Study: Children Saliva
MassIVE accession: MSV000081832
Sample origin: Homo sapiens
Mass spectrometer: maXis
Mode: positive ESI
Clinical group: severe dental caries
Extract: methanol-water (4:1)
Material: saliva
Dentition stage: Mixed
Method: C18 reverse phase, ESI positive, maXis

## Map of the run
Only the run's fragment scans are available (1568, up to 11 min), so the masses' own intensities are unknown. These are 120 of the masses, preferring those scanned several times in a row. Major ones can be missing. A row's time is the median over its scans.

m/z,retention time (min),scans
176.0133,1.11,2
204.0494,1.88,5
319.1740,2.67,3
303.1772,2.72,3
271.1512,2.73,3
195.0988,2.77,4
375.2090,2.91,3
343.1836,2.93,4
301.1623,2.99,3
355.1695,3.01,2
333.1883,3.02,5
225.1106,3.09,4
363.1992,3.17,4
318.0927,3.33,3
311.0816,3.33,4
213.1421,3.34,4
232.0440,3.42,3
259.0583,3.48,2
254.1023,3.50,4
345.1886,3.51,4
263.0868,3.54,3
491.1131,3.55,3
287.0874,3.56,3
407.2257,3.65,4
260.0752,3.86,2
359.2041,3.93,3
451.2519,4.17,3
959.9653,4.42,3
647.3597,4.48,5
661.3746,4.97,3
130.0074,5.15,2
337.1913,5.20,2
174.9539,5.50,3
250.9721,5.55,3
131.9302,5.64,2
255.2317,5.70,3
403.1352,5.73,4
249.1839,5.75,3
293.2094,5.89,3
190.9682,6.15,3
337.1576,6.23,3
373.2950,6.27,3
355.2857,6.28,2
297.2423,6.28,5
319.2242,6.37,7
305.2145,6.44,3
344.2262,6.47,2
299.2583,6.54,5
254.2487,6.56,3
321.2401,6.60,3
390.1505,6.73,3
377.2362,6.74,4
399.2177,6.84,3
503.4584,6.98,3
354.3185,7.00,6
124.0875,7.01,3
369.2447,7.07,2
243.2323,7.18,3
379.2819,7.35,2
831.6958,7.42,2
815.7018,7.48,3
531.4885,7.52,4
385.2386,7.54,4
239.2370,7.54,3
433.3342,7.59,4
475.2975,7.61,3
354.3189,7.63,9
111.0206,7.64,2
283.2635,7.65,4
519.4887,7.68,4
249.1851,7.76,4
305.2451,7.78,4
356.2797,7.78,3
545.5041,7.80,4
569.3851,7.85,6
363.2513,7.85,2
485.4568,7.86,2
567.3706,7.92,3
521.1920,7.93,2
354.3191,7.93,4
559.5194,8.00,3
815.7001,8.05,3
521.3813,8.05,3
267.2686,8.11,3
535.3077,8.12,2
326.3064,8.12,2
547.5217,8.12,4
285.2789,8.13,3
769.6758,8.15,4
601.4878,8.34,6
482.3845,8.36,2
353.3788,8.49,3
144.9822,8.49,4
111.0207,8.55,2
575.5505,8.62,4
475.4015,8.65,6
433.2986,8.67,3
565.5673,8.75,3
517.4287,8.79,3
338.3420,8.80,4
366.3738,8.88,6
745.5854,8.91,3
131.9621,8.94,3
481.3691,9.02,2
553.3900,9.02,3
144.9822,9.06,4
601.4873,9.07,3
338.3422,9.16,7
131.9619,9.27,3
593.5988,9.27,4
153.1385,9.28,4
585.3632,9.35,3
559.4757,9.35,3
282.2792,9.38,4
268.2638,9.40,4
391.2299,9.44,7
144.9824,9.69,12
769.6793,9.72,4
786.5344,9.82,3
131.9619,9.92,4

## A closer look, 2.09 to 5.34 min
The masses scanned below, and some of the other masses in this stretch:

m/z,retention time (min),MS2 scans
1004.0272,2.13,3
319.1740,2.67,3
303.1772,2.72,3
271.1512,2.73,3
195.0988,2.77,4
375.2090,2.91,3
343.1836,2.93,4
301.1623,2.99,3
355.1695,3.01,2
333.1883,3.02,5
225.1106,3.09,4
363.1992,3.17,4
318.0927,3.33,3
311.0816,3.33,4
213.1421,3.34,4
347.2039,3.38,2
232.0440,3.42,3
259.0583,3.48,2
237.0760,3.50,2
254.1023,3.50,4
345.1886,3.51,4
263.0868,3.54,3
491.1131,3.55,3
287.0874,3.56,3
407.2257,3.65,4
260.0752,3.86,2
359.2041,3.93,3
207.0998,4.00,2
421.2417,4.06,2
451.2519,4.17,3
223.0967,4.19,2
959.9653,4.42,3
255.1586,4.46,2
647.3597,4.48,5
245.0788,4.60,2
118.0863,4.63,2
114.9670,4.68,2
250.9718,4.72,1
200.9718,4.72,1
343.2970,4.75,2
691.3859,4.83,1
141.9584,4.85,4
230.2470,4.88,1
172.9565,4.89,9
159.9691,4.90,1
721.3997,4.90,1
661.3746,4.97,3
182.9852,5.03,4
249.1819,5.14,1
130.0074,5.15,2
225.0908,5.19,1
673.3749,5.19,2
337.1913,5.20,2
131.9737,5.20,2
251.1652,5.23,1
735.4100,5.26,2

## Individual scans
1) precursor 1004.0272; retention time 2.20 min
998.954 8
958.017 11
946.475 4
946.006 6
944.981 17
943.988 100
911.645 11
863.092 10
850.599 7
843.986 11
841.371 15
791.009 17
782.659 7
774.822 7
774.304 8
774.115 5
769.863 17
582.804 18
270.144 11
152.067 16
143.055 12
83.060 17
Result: Losses from the precursor: CH2O2 to 958.017. Low-mass fragments fit 83.060 C4H7N2+.

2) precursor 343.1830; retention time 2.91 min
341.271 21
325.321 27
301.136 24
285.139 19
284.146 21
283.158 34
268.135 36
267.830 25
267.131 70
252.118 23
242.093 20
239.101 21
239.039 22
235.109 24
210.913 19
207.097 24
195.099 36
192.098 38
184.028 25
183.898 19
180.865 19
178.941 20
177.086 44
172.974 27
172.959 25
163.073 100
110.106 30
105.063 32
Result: Losses from the precursor: C3H6 to 301.136, C3H9NO2 to 252.118.

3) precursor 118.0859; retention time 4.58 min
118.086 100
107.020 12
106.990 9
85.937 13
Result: Best ion formula, uncertain: C5H12NO2+.

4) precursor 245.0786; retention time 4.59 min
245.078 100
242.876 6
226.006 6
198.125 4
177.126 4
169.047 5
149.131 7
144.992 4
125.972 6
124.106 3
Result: Best ion formula, uncertain: C12H14NaO4+.

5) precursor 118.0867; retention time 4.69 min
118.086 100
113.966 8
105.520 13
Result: Best ion formula, uncertain: C5H12NO2+. A better scan would help confirm this.

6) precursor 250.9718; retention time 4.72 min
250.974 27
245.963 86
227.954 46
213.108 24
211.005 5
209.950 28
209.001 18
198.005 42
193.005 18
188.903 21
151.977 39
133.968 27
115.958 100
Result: Reads as inorganic or metal-containing ion.

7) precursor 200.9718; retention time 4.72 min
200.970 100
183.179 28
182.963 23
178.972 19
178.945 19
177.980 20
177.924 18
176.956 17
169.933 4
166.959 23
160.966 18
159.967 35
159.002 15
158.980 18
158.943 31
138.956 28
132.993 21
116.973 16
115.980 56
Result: Best ion formula, uncertain: C9H3ClNaO2+. Some main peaks are unassigned, so the spectrum may be mixed.

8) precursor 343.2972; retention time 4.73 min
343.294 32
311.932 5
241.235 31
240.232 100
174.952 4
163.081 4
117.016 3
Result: Best ion formula, uncertain: C19H39N2O3+. Class: Carboxylic acids and derivatives.
Peaks: m/z 343.294 precursor | m/z 240.232 C15H30NO+

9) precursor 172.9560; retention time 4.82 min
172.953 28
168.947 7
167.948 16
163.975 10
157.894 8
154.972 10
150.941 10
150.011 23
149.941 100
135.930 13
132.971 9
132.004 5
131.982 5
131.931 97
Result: Reads as inorganic or metal-containing ion.

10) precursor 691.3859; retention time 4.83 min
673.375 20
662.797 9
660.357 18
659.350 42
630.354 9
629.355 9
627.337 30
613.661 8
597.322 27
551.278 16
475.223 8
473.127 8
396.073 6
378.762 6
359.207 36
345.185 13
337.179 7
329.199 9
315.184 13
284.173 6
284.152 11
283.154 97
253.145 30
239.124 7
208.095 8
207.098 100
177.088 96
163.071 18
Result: C42H51N4O5+; most likely C42H50N4O5 as [M+H]+. No structure assigned. A better scan would help confirm this.
Chance of each structure for C42H50N4O5 [M+H]+: CCC12CC3CC4(CN5CCC67C(=C(C(=O)OC)CC8(CCOC48)C56)Nc4ccccc47)CN4c5ccccc5C5(CCN(CC(O)C1O)C25)C34 (0.21) | not listed (0.79)
Peaks: m/z 673.375 C42H49N4O4+ | m/z 627.337 C40H43N4O3+ | m/z 597.322 C39H41N4O2+ | m/z 551.278 C36H39O5+ | m/z 359.207 C19H27N4O3+ | m/z 345.185 C24H25O2+ | m/z 337.179 C22H25O3+ | m/z 315.184 C22H23N2+ | m/z 284.152 C17H20N2O2+• | m/z 253.145 C15H17N4+ | m/z 207.098 C7H15N2O5+ | m/z 163.071 C5H11N2O4+

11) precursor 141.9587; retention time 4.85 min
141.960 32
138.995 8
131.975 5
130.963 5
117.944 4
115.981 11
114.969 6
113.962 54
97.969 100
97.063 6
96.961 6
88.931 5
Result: Reads as inorganic or metal-containing ion.

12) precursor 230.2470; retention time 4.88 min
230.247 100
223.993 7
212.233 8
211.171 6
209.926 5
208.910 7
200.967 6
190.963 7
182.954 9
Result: Best ion formula, uncertain: C14H32NO+. A better scan would help confirm this.

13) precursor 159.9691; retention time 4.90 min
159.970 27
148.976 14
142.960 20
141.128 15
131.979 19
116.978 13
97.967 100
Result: Reads as inorganic or metal-containing ion. A better scan would help confirm this.

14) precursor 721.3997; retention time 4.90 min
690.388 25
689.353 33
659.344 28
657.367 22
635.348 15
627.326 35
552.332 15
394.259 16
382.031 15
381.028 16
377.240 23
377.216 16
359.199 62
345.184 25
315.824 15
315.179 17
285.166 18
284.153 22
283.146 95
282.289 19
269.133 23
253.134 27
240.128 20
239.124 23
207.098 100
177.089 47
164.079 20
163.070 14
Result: Best ion formula, uncertain: C43H53N4O6+. A better scan would help confirm this.
Chance of each structure for C43H52N4O6 [M+H]+: CCC1CC2CN3CCc4c([nH]c5c(-c6c(OC)ccc7c8c([nH]c67)C6(C(=O)OC)CC7CC(CC)C6N(CC8)C7)c(O)ccc45)C(C(=O)OC)(C2)C13 (0.15) | COC(=O)C1=C2Nc3ccccc3C23CCN2C(O)C4(CC5CC67CCOC6CCN6CCC(C5N(c5ccccc5OC)C4)C67)C4OCCC4(C1)C23 (0.03) | not listed (0.82)
Peaks: m/z 659.344 C42H47N2O5+ | m/z 635.348 C40H47N2O5+ | m/z 627.326 C37H45N3O6+• | m/z 552.332 C33H46NO6+ | m/z 394.259 C22H36NO5+ | m/z 377.240 C16H33N4O6+ | m/z 377.216 C19H29N4O4+ | m/z 359.199 C25H27O2+ | m/z 345.184 C24H25O2+ | m/z 315.179 C16H27O6+ | m/z 285.166 C13H23N3O4+• | m/z 284.153 C17H20N2O2+• | m/z 283.146 C22H19+ | m/z 282.289 C17H36N3+ | m/z 269.133 C21H17+ | m/z 253.134 C16H17N2O+ | m/z 239.124 C8H19N2O6+ | m/z 207.098 C7H15N2O5+ | m/z 177.089 C9H11N3O+•

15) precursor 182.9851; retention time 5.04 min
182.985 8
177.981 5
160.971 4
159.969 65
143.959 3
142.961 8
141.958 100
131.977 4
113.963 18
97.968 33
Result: Reads as inorganic or metal-containing ion.

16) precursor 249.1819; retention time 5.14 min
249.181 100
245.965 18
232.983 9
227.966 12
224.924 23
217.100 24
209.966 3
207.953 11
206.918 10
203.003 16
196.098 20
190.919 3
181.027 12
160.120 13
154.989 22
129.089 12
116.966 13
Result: Best ion formula, uncertain: C14H26NaO2+. Another ion of the same compound would help confirm this. Some main peaks are unassigned, so the spectrum may be mixed.

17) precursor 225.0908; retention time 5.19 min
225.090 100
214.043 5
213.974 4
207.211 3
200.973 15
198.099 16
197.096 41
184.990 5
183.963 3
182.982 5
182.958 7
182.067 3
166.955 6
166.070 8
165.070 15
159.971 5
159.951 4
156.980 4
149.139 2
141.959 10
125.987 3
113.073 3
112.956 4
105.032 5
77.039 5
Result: Best ion formula, uncertain: C15H13O2+.

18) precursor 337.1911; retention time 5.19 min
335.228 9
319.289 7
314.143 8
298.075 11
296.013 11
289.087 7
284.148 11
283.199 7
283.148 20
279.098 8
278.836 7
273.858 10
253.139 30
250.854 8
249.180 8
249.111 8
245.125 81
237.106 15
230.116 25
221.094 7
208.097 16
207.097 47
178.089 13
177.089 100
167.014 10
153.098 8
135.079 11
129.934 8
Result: Best ion formula, uncertain: C21H25N2O2+. Some main peaks are unassigned, so the spectrum may be mixed.

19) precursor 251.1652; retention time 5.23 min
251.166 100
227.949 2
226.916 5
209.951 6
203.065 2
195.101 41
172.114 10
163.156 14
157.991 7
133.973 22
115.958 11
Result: Losses from the precursor: C4H8 to 195.101. Low-mass fragments fit 163.156 C6H19N4O+.

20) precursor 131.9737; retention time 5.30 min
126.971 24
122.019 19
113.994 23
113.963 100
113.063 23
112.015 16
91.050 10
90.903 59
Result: Reads as inorganic or metal-containing ion. A better scan would help confirm this.

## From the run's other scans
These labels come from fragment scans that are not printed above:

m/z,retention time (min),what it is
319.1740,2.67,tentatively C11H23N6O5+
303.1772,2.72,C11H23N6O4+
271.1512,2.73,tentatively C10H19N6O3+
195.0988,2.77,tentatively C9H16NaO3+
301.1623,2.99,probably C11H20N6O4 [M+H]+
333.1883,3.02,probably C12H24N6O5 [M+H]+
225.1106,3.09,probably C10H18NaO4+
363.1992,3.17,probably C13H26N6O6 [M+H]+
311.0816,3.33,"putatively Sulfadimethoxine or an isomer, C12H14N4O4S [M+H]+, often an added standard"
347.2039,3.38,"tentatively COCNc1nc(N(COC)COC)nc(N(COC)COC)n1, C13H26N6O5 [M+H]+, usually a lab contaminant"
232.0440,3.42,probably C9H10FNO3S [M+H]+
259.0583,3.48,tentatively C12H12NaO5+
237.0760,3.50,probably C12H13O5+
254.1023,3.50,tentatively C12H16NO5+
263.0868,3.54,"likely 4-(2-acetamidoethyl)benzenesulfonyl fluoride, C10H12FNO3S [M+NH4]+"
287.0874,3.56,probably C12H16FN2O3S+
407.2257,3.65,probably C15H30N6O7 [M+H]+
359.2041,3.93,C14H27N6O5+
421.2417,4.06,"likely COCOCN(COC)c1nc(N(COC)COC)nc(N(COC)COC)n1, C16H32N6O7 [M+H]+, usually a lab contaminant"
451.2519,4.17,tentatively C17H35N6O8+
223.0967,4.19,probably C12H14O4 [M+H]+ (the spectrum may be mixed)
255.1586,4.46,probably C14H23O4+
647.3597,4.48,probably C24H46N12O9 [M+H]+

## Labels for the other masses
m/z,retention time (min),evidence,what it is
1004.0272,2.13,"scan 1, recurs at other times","unknown (perhaps background, or a peak's tail)"
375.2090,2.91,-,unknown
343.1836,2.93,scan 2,unknown
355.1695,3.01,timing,probably [M+Na]+ of the molecule that gives 333.1883 (C12H24N6O5)
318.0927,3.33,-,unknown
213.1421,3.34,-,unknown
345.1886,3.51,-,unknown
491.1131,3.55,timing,probably [2M+H]+ of the molecule that gives 263.0868 (likely 4-(2-acetamidoethyl)benzenesulfonyl fluoride)
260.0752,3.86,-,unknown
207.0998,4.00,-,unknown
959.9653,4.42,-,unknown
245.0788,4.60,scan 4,tentatively C12H14NaO4+
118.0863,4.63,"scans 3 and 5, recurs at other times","tentatively C5H12NO2+ (perhaps background, or a peak's tail)"
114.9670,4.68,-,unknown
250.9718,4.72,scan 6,probably an inorganic or metal-containing ion
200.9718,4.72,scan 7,tentatively C9H3ClNaO2+ (the spectrum may be mixed)
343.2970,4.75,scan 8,tentatively C19H39N2O3+
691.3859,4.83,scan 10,probably C42H50N4O5 [M+H]+
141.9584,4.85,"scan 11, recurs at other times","probably an inorganic or metal-containing ion (perhaps background, or a peak's tail)"
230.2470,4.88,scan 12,tentatively C14H32NO+
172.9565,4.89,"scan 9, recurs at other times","probably an inorganic or metal-containing ion (perhaps background, or a peak's tail)"
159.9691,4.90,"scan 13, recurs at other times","probably an inorganic or metal-containing ion (perhaps background, or a peak's tail)"
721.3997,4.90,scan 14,tentatively C43H53N4O6+
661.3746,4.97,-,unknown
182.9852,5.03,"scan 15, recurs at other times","probably an inorganic or metal-containing ion (perhaps background, or a peak's tail)"
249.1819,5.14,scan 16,tentatively C14H26NaO2+ (the spectrum may be mixed)
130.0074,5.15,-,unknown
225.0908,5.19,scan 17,tentatively C15H13O2+
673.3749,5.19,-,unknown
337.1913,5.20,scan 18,tentatively C21H25N2O2+ (the spectrum may be mixed)
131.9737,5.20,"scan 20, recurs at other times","probably an inorganic or metal-containing ion (perhaps background, or a peak's tail)"
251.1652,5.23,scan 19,unknown
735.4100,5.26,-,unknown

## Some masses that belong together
- At 3.02 min, 2 masses probably come from one molecule, C12H24N6O5: 333.1883 [M+H]+ and 355.1695 [M+Na]+.
- At 3.54 min, 2 masses probably come from one molecule, likely 4-(2-acetamidoethyl)benzenesulfonyl fluoride (C10H12FNO3S): 263.0868 [M+NH4]+ and 491.1131 [2M+H]+.